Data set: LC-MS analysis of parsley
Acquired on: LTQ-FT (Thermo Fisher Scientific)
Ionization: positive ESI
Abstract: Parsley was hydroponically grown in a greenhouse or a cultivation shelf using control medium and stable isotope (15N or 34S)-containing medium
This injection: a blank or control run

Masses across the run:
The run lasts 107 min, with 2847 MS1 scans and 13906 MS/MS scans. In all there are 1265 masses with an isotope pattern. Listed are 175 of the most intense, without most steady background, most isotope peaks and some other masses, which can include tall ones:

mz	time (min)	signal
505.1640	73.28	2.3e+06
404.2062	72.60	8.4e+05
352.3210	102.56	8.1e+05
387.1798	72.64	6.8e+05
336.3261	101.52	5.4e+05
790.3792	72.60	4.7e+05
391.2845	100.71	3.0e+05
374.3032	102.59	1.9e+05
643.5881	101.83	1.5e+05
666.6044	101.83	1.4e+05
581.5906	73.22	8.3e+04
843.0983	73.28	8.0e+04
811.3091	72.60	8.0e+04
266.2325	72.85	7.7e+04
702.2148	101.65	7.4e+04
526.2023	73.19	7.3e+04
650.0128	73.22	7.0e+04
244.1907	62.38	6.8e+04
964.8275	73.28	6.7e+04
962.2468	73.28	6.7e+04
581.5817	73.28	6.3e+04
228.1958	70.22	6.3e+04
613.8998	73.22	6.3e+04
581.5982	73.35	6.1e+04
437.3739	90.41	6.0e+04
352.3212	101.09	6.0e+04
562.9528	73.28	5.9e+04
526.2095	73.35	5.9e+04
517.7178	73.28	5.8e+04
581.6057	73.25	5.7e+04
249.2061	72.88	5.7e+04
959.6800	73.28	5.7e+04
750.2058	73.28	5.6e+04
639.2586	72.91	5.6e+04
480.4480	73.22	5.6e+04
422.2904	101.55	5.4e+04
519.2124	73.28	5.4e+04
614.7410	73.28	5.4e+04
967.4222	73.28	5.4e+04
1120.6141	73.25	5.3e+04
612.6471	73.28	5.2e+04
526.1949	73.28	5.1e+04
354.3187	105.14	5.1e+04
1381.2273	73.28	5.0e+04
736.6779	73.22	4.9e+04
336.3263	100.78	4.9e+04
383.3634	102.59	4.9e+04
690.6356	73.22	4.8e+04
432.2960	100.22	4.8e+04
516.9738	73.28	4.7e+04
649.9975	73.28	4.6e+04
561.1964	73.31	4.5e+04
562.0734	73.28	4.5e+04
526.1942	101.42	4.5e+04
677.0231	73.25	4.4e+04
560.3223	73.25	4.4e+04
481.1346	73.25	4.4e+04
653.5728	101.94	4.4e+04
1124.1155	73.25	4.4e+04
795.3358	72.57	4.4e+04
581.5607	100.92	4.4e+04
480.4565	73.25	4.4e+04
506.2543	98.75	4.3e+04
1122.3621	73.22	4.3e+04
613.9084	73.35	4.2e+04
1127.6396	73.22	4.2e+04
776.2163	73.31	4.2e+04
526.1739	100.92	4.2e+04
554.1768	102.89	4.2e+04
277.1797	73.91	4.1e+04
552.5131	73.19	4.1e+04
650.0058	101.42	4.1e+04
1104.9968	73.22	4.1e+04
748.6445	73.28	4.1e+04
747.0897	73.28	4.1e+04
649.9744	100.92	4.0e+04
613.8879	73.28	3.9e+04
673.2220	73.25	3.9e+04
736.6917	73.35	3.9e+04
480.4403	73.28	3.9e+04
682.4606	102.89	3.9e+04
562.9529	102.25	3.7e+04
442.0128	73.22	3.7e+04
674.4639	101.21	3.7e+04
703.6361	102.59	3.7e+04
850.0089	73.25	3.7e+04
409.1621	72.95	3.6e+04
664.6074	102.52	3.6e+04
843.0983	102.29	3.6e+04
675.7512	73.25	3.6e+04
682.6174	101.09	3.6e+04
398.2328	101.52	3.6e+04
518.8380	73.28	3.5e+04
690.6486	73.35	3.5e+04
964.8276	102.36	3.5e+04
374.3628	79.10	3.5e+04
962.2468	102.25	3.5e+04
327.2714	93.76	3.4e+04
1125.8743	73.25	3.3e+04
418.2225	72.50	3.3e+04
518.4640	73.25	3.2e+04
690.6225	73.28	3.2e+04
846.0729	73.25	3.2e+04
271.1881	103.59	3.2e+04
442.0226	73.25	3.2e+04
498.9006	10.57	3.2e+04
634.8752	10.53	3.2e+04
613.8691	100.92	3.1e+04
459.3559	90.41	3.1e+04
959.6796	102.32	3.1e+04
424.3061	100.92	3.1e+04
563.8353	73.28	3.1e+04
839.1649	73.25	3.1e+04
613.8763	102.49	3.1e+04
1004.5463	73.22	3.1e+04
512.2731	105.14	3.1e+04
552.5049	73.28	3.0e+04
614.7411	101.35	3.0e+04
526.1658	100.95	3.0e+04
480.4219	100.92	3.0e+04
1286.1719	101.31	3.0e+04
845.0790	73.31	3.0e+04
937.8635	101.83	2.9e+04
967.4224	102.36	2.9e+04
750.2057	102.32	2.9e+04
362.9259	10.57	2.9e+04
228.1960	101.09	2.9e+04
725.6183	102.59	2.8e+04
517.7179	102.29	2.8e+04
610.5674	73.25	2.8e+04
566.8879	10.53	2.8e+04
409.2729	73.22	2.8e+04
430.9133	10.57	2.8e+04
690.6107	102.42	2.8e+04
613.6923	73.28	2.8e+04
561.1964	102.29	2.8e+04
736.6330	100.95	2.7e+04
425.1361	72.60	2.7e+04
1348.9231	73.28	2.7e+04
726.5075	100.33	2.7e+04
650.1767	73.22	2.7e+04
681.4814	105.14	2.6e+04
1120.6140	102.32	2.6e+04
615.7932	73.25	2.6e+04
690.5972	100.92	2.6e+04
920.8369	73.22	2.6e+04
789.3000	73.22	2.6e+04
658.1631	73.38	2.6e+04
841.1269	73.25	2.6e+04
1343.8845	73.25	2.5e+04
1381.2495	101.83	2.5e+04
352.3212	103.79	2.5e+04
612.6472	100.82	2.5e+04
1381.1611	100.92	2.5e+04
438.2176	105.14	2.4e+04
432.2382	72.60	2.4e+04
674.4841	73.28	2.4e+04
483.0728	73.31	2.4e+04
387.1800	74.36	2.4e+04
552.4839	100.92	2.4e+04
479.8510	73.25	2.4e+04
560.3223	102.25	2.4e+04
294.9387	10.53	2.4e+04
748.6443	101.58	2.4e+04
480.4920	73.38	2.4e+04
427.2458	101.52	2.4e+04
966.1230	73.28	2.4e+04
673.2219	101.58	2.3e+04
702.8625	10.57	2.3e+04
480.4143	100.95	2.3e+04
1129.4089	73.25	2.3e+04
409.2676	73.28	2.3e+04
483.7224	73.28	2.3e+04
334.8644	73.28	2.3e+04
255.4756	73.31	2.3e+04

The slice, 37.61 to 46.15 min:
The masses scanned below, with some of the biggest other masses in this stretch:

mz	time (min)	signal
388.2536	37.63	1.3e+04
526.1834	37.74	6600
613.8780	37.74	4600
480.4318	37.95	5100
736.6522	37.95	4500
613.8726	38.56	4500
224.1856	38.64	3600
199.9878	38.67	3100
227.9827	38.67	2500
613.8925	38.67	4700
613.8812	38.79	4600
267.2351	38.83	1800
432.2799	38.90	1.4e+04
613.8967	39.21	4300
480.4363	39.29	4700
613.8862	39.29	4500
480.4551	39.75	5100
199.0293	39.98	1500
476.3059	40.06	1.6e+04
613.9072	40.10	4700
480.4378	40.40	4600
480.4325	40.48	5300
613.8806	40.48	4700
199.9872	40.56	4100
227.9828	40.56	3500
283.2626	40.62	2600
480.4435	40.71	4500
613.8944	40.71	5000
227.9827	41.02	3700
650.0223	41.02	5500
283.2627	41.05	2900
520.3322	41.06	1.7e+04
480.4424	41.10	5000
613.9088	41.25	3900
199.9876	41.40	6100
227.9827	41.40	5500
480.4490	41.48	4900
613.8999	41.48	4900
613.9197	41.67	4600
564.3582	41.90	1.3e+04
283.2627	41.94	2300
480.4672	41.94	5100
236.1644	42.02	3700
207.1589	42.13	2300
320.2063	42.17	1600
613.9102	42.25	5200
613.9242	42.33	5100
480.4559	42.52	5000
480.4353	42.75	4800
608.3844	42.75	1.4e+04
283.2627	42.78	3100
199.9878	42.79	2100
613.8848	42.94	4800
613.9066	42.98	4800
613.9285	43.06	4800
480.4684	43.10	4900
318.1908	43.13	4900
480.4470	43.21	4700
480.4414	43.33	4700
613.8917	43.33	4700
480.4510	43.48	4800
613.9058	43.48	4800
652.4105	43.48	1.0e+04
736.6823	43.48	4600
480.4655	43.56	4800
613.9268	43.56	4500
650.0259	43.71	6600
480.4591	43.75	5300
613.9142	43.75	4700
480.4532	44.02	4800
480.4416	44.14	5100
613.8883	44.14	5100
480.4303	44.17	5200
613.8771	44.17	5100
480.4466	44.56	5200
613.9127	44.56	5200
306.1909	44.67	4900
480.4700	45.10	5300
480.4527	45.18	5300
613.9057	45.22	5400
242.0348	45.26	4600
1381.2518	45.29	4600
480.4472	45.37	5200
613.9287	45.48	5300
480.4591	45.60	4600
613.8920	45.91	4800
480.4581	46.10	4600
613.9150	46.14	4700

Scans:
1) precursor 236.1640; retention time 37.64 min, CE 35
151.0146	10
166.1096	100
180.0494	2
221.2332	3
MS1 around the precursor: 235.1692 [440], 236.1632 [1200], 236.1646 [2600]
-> Tentative composition C14H22NO2+. A better scan would help confirm this. Some main peaks are unassigned, so the spectrum may be mixed.

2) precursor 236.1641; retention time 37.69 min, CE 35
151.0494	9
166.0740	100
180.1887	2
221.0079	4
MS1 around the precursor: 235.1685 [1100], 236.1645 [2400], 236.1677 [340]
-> Tentative composition C14H22NO2+. A better scan would help confirm this. Some main peaks are unassigned, so the spectrum may be mixed.

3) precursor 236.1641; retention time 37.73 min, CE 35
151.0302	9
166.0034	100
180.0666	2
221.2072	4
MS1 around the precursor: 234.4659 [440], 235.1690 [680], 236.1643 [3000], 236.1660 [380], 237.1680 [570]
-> Tentative composition C14H22NO2+. A better scan would help confirm this. Some main peaks are unassigned, so the spectrum may be mixed.

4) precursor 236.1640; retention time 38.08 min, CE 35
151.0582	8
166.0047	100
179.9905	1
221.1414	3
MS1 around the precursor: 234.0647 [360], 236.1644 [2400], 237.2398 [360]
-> Tentative composition C14H22NO2+. A better scan would help confirm this. Some main peaks are unassigned, so the spectrum may be mixed.

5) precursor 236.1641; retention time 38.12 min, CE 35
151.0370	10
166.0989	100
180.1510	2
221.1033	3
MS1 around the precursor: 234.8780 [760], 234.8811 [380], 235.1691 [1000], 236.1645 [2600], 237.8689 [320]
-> Tentative composition C14H22NO2+. Confidence 0.68.
Assigned peaks: m/z 166.0989 C10H14O2+•

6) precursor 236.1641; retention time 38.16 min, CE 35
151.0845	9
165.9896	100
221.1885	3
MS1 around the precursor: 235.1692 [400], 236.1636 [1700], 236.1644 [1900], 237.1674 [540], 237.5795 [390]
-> Tentative composition C14H22NO2+. A better scan would help confirm this. Some main peaks are unassigned, so the spectrum may be mixed.

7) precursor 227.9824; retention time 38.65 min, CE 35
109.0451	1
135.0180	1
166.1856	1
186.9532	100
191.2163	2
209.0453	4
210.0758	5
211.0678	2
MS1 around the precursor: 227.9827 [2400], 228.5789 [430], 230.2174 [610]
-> Likely inorganic or metal-containing ion. A better scan would help confirm this. Confidence 0.78.

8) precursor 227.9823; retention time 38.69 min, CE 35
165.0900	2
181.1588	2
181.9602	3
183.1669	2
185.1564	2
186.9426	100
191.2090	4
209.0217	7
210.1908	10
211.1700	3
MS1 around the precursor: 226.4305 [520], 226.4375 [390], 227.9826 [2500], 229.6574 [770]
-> Likely inorganic or metal-containing ion. A better scan would help confirm this. Confidence 0.78.

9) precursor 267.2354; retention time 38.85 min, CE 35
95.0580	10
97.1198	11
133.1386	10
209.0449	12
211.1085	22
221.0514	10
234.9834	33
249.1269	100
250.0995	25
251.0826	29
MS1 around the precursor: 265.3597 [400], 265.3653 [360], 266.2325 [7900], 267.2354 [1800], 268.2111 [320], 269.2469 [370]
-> No confident formula. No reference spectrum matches.

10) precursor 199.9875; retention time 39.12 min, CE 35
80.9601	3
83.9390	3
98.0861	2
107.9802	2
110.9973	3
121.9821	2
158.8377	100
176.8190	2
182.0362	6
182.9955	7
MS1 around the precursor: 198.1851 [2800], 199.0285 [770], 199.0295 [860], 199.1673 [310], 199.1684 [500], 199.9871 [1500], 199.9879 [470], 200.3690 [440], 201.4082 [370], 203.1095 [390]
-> Likely inorganic or metal-containing ion. Confidence 0.65.

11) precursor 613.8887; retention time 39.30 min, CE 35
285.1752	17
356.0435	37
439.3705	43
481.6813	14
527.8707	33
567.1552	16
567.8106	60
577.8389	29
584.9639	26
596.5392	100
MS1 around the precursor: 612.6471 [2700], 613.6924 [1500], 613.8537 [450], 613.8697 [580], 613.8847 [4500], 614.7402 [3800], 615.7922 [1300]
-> Likely inorganic or metal-containing ion. Confidence 0.65.

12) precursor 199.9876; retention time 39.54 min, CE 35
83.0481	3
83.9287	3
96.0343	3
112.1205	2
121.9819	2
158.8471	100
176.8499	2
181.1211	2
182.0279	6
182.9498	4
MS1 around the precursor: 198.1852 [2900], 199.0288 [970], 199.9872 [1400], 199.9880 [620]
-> Likely inorganic or metal-containing ion. A better scan would help confirm this. Confidence 0.78.

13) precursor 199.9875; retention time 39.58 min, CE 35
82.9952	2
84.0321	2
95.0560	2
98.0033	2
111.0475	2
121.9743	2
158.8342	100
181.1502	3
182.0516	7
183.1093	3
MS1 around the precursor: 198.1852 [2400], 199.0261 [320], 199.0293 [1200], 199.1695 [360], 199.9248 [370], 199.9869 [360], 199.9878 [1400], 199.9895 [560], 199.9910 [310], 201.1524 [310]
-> Likely inorganic or metal-containing ion. A better scan would help confirm this. Confidence 0.78. The spectrum may be mixed.

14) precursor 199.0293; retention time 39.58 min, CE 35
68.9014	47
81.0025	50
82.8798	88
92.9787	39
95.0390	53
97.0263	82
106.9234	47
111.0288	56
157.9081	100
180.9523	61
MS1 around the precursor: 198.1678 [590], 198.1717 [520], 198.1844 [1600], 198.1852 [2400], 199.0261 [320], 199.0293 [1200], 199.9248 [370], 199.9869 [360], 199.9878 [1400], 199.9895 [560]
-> No confident formula. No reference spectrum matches.

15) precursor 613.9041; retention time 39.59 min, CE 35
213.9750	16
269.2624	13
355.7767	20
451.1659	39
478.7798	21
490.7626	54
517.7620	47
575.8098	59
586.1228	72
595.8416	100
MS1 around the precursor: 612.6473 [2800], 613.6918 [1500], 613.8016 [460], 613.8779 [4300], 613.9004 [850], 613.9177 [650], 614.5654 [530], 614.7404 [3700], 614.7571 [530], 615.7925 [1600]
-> Likely inorganic or metal-containing ion. Confidence 0.65. The spectrum may be mixed.

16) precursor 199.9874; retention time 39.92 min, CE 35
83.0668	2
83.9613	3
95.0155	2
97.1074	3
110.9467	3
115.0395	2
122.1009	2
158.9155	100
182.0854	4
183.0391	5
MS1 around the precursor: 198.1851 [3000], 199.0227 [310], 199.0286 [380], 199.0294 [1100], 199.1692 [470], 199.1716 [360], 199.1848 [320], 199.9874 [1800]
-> Likely inorganic or metal-containing ion. A better scan would help confirm this. Confidence 0.78.

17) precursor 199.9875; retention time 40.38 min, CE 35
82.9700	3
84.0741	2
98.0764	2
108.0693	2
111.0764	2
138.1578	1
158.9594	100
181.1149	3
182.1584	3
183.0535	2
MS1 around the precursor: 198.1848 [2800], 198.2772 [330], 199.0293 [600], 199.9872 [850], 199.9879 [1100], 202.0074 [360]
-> Likely inorganic or metal-containing ion. A better scan would help confirm this. Confidence 0.78.

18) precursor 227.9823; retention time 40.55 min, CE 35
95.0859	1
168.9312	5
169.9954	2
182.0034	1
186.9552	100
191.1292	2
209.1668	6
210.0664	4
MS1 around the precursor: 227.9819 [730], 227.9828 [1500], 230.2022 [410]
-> Tentative formulas, best first: C6H8Cl2NO4+, score 0.13. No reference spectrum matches.

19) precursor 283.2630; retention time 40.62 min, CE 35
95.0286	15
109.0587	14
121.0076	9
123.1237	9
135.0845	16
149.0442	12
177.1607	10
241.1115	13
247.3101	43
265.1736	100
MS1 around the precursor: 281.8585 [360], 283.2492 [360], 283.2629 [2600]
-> Tentative composition C18H35O2+. Some main peaks are unassigned, so the spectrum may be mixed.

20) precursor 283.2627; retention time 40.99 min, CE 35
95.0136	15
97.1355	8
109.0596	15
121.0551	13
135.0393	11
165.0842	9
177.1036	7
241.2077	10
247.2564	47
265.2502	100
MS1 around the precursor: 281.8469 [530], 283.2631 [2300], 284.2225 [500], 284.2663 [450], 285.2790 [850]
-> Tentative composition C18H35O2+.

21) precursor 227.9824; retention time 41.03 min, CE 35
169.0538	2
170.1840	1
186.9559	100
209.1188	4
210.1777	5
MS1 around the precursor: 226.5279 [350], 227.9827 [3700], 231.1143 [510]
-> Tentative formulas, best first: C6H8Cl2NO4+, score 0.15. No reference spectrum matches.

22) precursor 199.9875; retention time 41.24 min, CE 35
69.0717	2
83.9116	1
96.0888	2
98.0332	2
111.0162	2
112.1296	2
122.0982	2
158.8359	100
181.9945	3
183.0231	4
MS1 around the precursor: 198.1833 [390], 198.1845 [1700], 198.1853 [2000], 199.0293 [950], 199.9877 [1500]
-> Likely inorganic or metal-containing ion. A better scan would help confirm this. Confidence 0.78.

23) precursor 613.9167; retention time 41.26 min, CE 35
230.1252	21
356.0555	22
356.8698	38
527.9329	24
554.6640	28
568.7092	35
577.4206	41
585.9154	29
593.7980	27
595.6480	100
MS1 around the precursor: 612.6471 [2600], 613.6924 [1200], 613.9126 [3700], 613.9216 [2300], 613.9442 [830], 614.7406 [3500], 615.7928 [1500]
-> Likely inorganic or metal-containing ion. Confidence 0.65. The spectrum may be mixed.

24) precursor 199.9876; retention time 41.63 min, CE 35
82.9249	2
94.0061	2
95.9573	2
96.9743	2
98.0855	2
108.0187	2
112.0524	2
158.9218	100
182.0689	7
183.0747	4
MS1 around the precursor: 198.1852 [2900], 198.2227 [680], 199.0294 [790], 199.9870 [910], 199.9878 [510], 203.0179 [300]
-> Likely inorganic or metal-containing ion. A better scan would help confirm this. Confidence 0.78.

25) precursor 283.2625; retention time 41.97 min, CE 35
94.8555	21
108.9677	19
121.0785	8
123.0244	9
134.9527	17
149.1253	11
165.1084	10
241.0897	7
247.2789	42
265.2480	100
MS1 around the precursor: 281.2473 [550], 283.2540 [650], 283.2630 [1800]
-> Tentative composition C18H35O2+. Some main peaks are unassigned, so the spectrum may be mixed.

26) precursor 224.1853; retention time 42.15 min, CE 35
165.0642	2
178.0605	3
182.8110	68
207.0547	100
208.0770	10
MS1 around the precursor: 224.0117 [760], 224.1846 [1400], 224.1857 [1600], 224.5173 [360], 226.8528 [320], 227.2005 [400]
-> Tentative composition C10H26NO4+. This ion alone may not settle the call. Some main peaks are unassigned, so the spectrum may be mixed. The spectrum may be mixed.

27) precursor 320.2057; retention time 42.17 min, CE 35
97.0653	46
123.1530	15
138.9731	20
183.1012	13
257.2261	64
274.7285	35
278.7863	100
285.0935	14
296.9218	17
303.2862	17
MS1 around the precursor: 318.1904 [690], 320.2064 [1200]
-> No confident formula. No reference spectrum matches.

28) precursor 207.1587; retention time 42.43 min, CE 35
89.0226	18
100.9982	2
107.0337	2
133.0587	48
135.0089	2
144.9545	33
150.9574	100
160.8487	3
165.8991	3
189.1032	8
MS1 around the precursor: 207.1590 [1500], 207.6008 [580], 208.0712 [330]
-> Tentative composition C10H23O4+. A better scan would help confirm this. Some main peaks are unassigned, so the spectrum may be mixed.

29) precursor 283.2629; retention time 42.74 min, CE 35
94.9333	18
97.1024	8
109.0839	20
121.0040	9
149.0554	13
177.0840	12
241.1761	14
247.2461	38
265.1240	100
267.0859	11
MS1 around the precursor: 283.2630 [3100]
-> Tentative composition C18H35O2+. Some main peaks are unassigned, so the spectrum may be mixed.

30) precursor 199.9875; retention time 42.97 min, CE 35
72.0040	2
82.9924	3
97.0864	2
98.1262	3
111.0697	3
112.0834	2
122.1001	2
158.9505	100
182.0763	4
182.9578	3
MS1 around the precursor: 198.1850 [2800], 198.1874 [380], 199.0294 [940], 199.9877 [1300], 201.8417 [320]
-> Likely inorganic or metal-containing ion. A better scan would help confirm this. Confidence 0.78.

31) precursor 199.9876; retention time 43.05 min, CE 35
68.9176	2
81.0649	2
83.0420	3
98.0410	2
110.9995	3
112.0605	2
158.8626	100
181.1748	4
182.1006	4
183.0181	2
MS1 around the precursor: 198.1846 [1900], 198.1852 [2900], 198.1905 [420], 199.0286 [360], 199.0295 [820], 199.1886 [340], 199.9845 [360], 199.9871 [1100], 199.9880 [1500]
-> Likely inorganic or metal-containing ion. A better scan would help confirm this. Confidence 0.78. The spectrum may be mixed.

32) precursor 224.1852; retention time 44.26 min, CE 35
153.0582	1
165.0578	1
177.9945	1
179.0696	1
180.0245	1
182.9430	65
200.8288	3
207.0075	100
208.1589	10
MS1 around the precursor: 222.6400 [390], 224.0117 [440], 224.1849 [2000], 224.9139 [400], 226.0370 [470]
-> Tentative composition C10H26NO4+. This ion alone may not settle the call. Some main peaks are unassigned, so the spectrum may be mixed.

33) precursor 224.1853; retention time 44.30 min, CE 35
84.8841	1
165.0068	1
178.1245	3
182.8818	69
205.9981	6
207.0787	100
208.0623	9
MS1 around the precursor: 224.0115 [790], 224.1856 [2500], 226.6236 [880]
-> Tentative composition C10H26NO4+. This ion alone may not settle the call. Some main peaks are unassigned, so the spectrum may be mixed.

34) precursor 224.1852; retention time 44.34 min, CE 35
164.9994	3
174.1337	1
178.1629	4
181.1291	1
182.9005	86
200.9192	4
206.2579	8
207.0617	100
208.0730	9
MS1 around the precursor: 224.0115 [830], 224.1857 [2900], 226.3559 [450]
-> Tentative composition C10H26NO4+. This ion alone may not settle the call. Some main peaks are unassigned, so the spectrum may be mixed.

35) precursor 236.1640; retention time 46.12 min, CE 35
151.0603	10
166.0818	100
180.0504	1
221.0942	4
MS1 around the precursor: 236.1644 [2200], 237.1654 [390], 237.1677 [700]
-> Tentative composition C14H22NO2+. Some main peaks are unassigned, so the spectrum may be mixed.

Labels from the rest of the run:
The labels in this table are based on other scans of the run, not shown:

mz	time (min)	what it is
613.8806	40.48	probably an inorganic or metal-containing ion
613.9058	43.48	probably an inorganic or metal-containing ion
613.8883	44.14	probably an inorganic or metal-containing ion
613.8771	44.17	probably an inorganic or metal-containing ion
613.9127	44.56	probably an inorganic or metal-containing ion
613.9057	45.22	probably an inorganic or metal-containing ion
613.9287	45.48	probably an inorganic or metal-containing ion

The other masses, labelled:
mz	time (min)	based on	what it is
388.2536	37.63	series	probably an ethoxylated polymer, in a series with steps of C2H4O
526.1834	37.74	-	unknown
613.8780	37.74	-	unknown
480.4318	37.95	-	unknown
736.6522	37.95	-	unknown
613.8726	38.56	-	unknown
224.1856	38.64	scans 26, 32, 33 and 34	tentatively C10H26NO4+ (the spectrum may be mixed)
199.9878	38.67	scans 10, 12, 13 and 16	probably an inorganic or metal-containing ion
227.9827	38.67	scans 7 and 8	probably an inorganic or metal-containing ion
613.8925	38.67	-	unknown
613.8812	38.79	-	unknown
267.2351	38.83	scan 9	unknown
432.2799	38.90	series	probably an ethoxylated polymer, in a series with steps of C2H4O
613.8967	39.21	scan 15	probably an inorganic or metal-containing ion
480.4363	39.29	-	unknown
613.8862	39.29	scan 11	probably an inorganic or metal-containing ion
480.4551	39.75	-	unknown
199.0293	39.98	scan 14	unknown
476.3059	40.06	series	probably an ethoxylated polymer, in a series with steps of C2H4O
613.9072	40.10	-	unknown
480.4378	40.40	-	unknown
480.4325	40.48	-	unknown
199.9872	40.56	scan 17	probably an inorganic or metal-containing ion
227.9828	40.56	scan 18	unknown
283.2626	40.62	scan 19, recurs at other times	tentatively C18H35O2+ (the spectrum may be mixed) (perhaps background, or a peak's tail)
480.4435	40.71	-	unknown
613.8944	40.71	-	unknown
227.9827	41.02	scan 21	unknown
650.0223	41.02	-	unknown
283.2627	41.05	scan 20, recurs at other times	tentatively C18H35O2+ (perhaps background, or a peak's tail)
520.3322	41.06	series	probably an ethoxylated polymer, in a series with steps of C2H4O
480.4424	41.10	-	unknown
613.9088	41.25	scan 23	probably an inorganic or metal-containing ion
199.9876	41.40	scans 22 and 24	probably an inorganic or metal-containing ion
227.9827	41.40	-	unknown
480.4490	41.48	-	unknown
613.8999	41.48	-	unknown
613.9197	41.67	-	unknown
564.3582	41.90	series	probably an ethoxylated polymer, in a series with steps of C2H4O
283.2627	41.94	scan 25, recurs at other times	tentatively C18H35O2+ (the spectrum may be mixed) (perhaps background, or a peak's tail)
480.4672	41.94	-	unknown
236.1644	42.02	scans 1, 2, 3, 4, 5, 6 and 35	tentatively C14H22NO2+ (the spectrum may be mixed)
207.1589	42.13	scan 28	tentatively C10H23O4+ (the spectrum may be mixed)
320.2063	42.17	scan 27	unknown
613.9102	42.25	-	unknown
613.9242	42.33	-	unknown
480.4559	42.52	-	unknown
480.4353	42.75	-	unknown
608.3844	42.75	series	probably an ethoxylated polymer, in a series with steps of C2H4O
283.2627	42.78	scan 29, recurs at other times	tentatively C18H35O2+ (the spectrum may be mixed) (perhaps background, or a peak's tail)
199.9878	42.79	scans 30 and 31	probably an inorganic or metal-containing ion
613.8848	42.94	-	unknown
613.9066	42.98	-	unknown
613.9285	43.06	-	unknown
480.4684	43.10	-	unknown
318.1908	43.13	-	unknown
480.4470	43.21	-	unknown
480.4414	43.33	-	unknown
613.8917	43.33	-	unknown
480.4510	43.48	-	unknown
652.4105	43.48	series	probably an ethoxylated polymer, in a series with steps of C2H4O
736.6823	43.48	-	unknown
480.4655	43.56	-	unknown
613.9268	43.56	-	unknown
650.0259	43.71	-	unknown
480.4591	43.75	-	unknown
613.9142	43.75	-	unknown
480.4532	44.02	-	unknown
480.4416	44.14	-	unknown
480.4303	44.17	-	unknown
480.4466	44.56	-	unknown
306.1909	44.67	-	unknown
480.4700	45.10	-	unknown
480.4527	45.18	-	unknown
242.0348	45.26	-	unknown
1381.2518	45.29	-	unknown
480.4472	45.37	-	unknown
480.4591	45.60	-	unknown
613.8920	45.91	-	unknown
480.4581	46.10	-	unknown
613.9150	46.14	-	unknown